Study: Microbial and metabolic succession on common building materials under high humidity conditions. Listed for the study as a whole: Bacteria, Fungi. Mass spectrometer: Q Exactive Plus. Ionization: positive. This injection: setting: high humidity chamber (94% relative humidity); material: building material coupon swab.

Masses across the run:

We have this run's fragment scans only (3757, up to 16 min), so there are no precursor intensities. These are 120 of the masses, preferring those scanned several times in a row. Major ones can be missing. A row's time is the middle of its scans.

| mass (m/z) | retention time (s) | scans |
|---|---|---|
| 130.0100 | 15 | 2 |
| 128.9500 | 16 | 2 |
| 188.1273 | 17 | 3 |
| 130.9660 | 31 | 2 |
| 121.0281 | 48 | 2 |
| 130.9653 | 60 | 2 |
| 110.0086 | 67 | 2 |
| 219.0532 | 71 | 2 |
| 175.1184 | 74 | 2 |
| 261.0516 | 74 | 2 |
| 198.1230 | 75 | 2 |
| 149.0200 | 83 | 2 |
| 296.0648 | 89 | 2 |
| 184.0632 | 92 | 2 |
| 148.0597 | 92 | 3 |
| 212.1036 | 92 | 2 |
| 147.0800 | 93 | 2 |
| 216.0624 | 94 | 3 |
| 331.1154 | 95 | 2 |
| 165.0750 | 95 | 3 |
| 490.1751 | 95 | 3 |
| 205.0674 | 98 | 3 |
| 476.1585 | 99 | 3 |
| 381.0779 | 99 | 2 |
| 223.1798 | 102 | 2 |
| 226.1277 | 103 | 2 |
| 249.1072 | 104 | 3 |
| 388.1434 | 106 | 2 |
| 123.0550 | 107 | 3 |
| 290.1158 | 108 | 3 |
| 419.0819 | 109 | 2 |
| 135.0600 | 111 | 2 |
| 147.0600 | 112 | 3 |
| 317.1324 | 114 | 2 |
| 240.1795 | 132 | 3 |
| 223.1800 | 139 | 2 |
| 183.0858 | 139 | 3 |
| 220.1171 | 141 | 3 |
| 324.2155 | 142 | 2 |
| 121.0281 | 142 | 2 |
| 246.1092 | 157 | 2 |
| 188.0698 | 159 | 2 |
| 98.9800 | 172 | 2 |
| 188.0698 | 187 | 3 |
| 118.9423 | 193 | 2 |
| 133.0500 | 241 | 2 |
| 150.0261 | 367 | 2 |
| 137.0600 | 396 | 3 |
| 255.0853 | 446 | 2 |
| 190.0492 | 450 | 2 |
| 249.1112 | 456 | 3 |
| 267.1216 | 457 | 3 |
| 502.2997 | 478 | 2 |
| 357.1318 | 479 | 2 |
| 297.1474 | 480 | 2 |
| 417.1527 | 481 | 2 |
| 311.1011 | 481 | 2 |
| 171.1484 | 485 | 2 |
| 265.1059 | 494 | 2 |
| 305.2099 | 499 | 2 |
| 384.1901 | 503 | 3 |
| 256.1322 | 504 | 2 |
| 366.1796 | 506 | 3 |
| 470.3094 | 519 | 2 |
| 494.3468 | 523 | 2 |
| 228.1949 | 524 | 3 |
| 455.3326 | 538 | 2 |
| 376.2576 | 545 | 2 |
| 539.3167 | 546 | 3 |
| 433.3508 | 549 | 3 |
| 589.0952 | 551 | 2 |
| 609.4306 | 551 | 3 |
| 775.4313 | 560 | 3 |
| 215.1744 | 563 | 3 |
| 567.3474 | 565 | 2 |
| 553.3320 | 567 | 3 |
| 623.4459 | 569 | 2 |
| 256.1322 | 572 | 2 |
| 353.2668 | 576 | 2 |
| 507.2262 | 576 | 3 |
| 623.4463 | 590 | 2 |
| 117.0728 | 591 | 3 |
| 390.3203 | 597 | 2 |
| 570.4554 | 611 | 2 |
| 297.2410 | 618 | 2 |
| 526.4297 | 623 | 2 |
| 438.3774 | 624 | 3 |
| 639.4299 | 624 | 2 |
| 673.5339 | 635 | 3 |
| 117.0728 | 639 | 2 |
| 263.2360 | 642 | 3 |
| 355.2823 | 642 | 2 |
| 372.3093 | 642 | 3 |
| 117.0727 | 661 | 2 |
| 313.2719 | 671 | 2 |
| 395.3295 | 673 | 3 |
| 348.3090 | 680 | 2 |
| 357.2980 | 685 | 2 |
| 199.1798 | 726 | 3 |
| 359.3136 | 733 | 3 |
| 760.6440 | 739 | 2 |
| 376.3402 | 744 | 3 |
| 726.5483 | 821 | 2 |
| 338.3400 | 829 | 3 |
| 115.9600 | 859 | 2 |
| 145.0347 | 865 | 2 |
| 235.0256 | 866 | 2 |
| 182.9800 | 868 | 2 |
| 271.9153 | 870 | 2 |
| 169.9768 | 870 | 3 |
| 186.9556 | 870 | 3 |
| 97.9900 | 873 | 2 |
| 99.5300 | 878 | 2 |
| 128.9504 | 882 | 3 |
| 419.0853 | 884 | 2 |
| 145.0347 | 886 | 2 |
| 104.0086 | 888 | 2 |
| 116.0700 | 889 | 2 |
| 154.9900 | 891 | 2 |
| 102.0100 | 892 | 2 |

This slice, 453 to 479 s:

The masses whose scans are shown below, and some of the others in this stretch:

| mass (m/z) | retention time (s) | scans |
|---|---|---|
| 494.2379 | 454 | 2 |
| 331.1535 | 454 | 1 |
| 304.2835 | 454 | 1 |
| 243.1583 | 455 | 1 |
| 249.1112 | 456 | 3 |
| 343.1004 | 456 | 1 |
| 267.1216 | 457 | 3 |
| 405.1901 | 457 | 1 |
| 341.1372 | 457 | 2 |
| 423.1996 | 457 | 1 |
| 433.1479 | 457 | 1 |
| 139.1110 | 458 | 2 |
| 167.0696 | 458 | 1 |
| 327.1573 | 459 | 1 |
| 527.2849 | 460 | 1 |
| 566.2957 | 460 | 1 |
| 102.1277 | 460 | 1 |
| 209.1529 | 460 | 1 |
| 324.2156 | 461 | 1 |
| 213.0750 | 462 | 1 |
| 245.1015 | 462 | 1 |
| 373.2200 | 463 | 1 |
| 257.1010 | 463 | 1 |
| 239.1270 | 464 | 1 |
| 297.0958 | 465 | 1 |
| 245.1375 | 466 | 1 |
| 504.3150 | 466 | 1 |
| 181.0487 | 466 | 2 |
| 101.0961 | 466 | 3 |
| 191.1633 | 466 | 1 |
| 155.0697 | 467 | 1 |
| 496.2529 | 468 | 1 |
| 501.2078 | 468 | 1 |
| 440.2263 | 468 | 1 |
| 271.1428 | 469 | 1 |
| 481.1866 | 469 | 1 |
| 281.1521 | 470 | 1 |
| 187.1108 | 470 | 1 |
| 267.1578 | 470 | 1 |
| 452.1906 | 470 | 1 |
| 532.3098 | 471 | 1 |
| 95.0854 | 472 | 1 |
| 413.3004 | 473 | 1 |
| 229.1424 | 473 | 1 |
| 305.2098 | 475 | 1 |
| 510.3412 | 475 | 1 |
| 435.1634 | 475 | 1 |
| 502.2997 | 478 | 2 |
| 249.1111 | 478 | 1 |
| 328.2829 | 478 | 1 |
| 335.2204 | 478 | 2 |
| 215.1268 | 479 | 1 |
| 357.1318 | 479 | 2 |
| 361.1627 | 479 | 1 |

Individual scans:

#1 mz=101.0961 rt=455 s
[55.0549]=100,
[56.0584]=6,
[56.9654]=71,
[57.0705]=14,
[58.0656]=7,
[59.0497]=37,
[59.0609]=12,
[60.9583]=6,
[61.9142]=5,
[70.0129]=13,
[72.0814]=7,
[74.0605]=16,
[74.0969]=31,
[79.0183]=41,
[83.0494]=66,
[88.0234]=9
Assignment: Losses from the precursor: C3H6 to 59.0497, C2H6O to 55.0549. Tentative composition C6H13O+. This scan alone may not settle the call.

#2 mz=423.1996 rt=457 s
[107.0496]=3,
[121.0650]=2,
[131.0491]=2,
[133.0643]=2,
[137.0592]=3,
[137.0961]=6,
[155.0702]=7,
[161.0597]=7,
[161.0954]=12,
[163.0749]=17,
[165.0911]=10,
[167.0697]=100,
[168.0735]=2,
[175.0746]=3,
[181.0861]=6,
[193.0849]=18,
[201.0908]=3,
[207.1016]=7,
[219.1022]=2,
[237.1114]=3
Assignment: Peaks explained: 193.0849 C11H13O3+, 167.0697 C9H11O3+, 165.0911 C10H13O2+, 163.0749 C10H11O2+, 161.0954 C11H13O+, 155.0702 C8H11O3+. [M+H]+ of C22H30O8; best candidate, uncertain: 5,5'-Dimethoxysecoisolariciresinol, COc1cc(CC(CO)C(CO)Cc2cc(OC)c(O)c(OC)c2)cc(OC)c1O. Confidence 0.53. Class: Dibenzylbutane lignans.
Candidates for C22H30O8 [M+H]+, with the chance of each: 5,5'-Dimethoxysecoisolariciresinol, COc1cc(CC(CO)C(CO)Cc2cc(OC)c(O)c(OC)c2)cc(OC)c1O (0.53) | COc1cc(CC(O)C(O)CC(O)CCc2cc(OC)c(O)c(OC)c2)ccc1O (0.04) | not listed (0.43)

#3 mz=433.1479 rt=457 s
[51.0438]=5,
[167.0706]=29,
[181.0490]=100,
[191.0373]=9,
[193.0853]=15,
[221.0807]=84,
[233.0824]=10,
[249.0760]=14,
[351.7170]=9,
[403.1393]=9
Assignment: Tentative composition C22H25O9+. Confidence 0.77.

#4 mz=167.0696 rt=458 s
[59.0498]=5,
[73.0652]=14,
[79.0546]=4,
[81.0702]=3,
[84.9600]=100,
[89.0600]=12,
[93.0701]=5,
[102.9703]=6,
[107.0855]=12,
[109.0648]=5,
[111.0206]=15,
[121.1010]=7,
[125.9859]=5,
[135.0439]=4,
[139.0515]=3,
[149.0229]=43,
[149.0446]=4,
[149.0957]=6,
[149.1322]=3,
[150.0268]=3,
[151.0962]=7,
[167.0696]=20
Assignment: Likely formula C9H10O3 ([M+H]+, ion C9H11O3+). Some main peaks are unassigned, so the spectrum may be mixed.

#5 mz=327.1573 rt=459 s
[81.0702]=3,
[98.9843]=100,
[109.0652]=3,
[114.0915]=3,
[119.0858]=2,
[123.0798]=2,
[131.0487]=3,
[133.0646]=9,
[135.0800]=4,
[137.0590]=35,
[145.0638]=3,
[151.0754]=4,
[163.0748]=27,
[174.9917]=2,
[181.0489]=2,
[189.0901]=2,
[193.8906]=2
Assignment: The ion is C20H23O4+. Some main peaks are unassigned, so the spectrum may be mixed.

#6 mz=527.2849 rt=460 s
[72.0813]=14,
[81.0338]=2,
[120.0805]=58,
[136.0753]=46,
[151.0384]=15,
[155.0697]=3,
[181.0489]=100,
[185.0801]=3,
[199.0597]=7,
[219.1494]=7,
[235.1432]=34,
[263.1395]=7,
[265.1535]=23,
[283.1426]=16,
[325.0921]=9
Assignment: Tentative composition C28H39N4O6+. Confidence 0.59.
Candidates for C28H38N4O6 [M+H]+, with the chance of each: Bilaid C, CC(C)C(NC(=O)C(N)Cc1ccc(O)cc1)C(=O)NC(C(=O)NC(Cc1ccccc1)C(=O)O)C(C)C (0.07) | Bilaid B, CC(C)C(NC(=O)C(N)Cc1ccccc1)C(=O)NC(C(=O)NC(Cc1ccc(O)cc1)C(=O)O)C(C)C (0.07) | CC(C)C(N)C(=O)NC(Cc1ccc(O)cc1)C(=O)NC(Cc1ccccc1)C(=O)NC(C(=O)O)C(C)C (in silico) (0.03) | not listed (0.83)

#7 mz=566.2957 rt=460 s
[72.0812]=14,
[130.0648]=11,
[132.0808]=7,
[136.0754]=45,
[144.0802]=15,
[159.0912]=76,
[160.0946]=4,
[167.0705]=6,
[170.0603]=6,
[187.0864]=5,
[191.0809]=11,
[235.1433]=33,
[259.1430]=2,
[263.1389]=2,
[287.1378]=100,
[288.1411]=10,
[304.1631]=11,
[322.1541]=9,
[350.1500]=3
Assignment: Fragment formulas: 287.1378 C16H19N2O3+, 235.1433 C13H19N2O2+, 159.0912 C10H11N2+, 144.0802 C10H10N+, 136.0754 C8H10NO+, 72.0812 C4H10N+. Likely formula C30H39N5O6 ([M+H]+, ion C30H40N5O6+). Confidence 0.99. Class: Polypeptides.
Candidates for C30H39N5O6 [M+H]+, with the chance of each: CC(C)C(N)C(=O)NC(Cc1ccc(O)cc1)C(=O)NC(Cc1c[nH]c2ccccc12)C(=O)NC(C(=O)O)C(C)C (in silico) (0.19) | not listed (0.81)

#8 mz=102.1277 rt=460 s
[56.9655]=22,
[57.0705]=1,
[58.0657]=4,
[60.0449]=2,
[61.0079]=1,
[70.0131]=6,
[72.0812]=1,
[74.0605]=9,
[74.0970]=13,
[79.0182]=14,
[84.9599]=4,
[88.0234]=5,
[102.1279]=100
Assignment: Losses from the precursor: C2H4 to 74.0970. Tentative composition C6H16N+. This scan alone may not settle the call.

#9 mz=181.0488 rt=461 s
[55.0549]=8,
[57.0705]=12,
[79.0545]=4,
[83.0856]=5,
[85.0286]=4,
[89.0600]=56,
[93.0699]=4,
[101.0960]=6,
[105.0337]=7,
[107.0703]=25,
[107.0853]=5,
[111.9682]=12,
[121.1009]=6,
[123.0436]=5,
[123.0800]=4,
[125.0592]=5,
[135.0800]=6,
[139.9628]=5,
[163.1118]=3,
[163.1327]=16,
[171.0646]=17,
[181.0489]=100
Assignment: Assigned ions: 125.0592 C7H9O2+, 123.0436 C7H7O2+, 105.0337 C7H5O+, 93.0699 C7H9+. Tentative composition C9H9O4+.

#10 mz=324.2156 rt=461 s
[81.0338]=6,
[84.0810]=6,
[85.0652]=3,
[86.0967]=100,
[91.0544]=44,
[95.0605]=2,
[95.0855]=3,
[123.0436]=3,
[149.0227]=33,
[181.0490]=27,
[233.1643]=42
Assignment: Fragments: 149.0227 C8H5O3+, 91.0544 C7H7+. The ion is C18H30NO4+. Confidence 0.98. Class: Benzene and substituted derivatives.

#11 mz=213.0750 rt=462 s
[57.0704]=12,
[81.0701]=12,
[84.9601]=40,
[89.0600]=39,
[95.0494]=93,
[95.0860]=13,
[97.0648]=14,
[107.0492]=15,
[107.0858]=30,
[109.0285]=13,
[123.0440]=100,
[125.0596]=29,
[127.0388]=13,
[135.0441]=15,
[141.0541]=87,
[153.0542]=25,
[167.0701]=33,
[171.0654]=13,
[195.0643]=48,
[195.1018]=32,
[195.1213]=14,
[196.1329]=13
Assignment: The ion is C10H13O5+. Confidence 1.00.

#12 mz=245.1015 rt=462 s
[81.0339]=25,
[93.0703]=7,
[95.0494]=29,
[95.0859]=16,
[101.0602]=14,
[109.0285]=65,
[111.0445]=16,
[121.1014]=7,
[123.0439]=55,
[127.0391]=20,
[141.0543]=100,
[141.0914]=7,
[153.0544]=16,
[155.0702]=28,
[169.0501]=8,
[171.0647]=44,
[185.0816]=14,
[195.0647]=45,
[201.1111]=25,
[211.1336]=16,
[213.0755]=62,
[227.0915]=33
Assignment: Fragments: 213.0755 C10H13O5+, 141.0543 C7H9O3+, 109.0285 C6H5O2+. Likely formula C11H16O6 ([M+H]+, ion C11H17O6+). Confidence 0.90.

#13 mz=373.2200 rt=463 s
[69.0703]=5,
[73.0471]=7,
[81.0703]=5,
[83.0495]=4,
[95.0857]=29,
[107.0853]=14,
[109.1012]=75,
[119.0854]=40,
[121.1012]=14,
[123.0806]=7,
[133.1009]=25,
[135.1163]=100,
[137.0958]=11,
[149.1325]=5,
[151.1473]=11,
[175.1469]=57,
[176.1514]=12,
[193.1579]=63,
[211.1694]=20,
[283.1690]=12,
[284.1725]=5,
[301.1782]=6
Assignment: Losses from the precursor: C6H10O5 to 211.1694, C6H12O6 to 193.1579. Fragments: 193.1579 C13H21O+, 135.1163 C10H15+, 109.1012 C8H13+. Likely formula C19H32O7 ([M+H]+, ion C19H33O7+). Confidence 0.96. Class: Fatty Acyls.
Candidates for C19H32O7 [M+H]+, with the chance of each: CC1=CC(=O)CC(C)(C)C1CCC(C)OC1OC(CO)C(O)C(O)C1O (0.12) | not listed (0.88)

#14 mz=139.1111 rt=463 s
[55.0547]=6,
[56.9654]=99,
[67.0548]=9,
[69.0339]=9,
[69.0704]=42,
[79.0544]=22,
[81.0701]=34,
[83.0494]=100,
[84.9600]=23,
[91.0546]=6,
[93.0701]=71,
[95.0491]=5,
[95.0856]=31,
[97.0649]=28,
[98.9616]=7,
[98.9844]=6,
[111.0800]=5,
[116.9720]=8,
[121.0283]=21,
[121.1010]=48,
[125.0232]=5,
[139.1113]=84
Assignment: Assigned ions: 93.0701 C7H9+, 83.0494 C5H7O+. The ion is C9H15O+. May be an in-source fragment. Confidence 1.00.

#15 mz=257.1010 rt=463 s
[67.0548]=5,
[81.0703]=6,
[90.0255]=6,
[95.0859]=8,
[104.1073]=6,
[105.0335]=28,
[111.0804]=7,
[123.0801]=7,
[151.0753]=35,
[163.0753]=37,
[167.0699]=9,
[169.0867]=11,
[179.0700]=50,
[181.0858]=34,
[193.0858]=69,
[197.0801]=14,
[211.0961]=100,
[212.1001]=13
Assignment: Likely formula C12H16O6 ([M+H]+, ion C12H17O6+). Confidence 0.95.

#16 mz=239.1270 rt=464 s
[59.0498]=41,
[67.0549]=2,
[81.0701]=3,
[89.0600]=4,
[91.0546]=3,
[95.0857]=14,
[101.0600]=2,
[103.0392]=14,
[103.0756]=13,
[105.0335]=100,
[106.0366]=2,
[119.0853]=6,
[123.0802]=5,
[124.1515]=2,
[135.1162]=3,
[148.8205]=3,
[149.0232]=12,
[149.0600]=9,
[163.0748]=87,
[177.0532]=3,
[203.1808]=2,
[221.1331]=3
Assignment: Likely formula C13H18O4 ([M+H]+, ion C13H19O4+). Confidence 0.97.
Candidates for C13H18O4 [M+H]+, with the chance of each: 2-[2-(2-methoxyethoxy)ethoxy]-1-phenylethanone, COCCOCCOCC(=O)c1ccccc1 (0.14) | 1-(2-hydroxypropoxy)propan-2-yl benzoate, CC(O)COCC(C)OC(=O)c1ccccc1 (0.09) | not listed (0.77)

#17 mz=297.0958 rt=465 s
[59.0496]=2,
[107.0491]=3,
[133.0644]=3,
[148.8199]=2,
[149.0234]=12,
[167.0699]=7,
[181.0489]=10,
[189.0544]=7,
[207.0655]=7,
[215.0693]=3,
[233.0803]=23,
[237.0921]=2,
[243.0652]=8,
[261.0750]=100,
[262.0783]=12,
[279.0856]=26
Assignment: The ion is C14H17O7+. Confidence 0.94.

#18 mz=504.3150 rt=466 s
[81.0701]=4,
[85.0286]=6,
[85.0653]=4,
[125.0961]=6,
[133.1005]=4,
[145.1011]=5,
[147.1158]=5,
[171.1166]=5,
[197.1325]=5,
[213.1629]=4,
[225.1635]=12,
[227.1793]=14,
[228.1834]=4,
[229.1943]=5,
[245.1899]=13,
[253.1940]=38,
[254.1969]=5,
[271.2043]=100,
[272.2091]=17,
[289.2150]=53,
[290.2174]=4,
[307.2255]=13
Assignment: Likely formula C25H42O9 ([M+NH4]+, ion C25H46NO9+). Confidence 0.98.

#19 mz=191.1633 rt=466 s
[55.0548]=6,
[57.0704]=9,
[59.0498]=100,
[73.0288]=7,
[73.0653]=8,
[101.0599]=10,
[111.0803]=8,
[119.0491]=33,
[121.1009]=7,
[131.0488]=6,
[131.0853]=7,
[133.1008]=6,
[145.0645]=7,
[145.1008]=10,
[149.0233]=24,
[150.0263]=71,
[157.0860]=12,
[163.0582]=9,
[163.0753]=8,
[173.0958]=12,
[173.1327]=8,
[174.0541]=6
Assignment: Fragments: 111.0803 C7H11O+, 101.0599 C5H9O2+, 59.0498 C3H7O+, 57.0704 C4H9+. Tentative composition C10H23O3+.

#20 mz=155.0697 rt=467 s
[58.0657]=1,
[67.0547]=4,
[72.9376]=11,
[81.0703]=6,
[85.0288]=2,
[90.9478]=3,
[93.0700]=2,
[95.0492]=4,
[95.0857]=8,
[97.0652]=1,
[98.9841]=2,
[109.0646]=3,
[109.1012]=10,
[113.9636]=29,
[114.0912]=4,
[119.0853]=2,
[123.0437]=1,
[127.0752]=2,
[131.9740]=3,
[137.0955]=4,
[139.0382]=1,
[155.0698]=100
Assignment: Losses from the precursor: C2H4O2 to 95.0492, C2H2O3 to 81.0703. Assigned product ions: 95.0492 C6H7O+, 81.0703 C6H9+, 67.0547 C5H7+. Likely formula C8H10O3 ([M+H]+, ion C8H11O3+).

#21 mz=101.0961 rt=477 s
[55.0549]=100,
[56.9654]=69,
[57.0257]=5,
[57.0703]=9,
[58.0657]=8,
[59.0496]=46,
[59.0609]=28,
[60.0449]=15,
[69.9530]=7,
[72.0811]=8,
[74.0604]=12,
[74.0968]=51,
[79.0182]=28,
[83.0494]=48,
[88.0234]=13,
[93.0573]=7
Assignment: Losses from the precursor: C3H6 to 59.0496, C2H6O to 55.0549. Tentative composition C6H13O+. This scan alone may not settle the call.

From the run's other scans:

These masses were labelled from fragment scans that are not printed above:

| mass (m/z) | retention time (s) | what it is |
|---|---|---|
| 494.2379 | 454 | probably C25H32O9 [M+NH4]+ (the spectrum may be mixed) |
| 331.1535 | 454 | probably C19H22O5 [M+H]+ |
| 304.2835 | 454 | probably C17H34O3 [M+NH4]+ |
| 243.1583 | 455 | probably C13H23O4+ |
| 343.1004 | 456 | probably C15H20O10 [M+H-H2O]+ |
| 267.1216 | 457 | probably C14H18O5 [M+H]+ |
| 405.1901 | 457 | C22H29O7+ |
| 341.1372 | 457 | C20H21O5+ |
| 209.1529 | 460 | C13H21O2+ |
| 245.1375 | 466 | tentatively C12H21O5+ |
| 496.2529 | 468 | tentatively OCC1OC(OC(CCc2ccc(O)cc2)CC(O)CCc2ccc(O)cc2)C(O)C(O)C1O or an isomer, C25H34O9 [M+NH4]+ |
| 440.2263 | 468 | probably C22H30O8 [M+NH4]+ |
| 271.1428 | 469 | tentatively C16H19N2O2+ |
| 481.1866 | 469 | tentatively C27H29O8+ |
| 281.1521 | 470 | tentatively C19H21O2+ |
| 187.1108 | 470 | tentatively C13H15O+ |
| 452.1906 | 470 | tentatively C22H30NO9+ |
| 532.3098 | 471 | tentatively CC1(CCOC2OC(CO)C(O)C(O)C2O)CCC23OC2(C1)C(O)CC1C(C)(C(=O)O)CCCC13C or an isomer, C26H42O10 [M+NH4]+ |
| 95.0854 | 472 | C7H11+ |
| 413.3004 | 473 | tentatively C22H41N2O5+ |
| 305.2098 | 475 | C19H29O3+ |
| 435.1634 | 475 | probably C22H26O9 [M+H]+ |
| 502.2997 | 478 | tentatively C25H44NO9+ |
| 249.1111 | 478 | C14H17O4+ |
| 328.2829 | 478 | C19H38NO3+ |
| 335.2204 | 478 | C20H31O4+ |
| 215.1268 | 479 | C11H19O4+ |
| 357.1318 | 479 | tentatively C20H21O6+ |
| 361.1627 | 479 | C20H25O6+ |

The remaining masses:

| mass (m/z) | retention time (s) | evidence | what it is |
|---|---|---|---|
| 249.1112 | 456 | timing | probably [M+H-H2O]+ of the molecule that gives 267.1216 (C14H18O5) |
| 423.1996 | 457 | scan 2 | tentatively 5,5'-Dimethoxysecoisolariciresinol, C22H30O8 [M+H]+ |
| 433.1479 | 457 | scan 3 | tentatively C22H25O9+ |
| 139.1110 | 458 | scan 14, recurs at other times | C9H15O+ (perhaps background, or a peak's tail) |
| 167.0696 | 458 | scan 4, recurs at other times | probably C9H10O3 [M+H]+ (the spectrum may be mixed) (perhaps background, or a peak's tail) |
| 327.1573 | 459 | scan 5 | probably C20H23O4+ (the spectrum may be mixed) |
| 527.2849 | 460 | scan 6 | tentatively C28H39N4O6+ |
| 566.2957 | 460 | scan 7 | probably C30H39N5O6 [M+H]+ |
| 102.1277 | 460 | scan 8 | tentatively C6H16N+ |
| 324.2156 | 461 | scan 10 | C18H30NO4+ |
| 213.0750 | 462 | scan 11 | C10H13O5+ |
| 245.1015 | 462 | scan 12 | probably C11H16O6 [M+H]+ |
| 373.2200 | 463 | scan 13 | probably C19H32O7 [M+H]+ |
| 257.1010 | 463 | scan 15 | probably C12H16O6 [M+H]+ |
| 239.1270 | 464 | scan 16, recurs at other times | probably C13H18O4 [M+H]+ (perhaps background, or a peak's tail) |
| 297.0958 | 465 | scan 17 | C14H17O7+ |
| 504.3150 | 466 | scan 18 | probably C25H42O9 [M+NH4]+ |
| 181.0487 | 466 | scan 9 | tentatively C9H9O4+ |
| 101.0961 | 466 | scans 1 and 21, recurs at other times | tentatively C6H13O+ (perhaps background, or a peak's tail) |
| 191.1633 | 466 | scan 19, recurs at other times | tentatively C10H23O3+ (perhaps background, or a peak's tail) |
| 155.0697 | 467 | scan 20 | probably C8H10O3 [M+H]+ |
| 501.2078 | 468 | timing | probably [M+Na]+ of the molecule that gives 496.2529 (C25H34O9) |
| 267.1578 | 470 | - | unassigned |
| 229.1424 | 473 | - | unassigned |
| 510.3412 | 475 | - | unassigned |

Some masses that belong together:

- At 457 s, 2 masses probably come from one molecule, C14H18O5: 267.1216 [M+H]+ and 249.1112 [M+H-H2O]+.
- At 468 s, 2 masses probably come from one molecule, tentatively OCC1OC(OC(CCc2ccc(O)cc2)CC(O)CCc2ccc(O)cc2)C(O)C(O)C1O or an isomer (C25H34O9): 496.2529 [M+NH4]+ and 501.2078 [M+Na]+.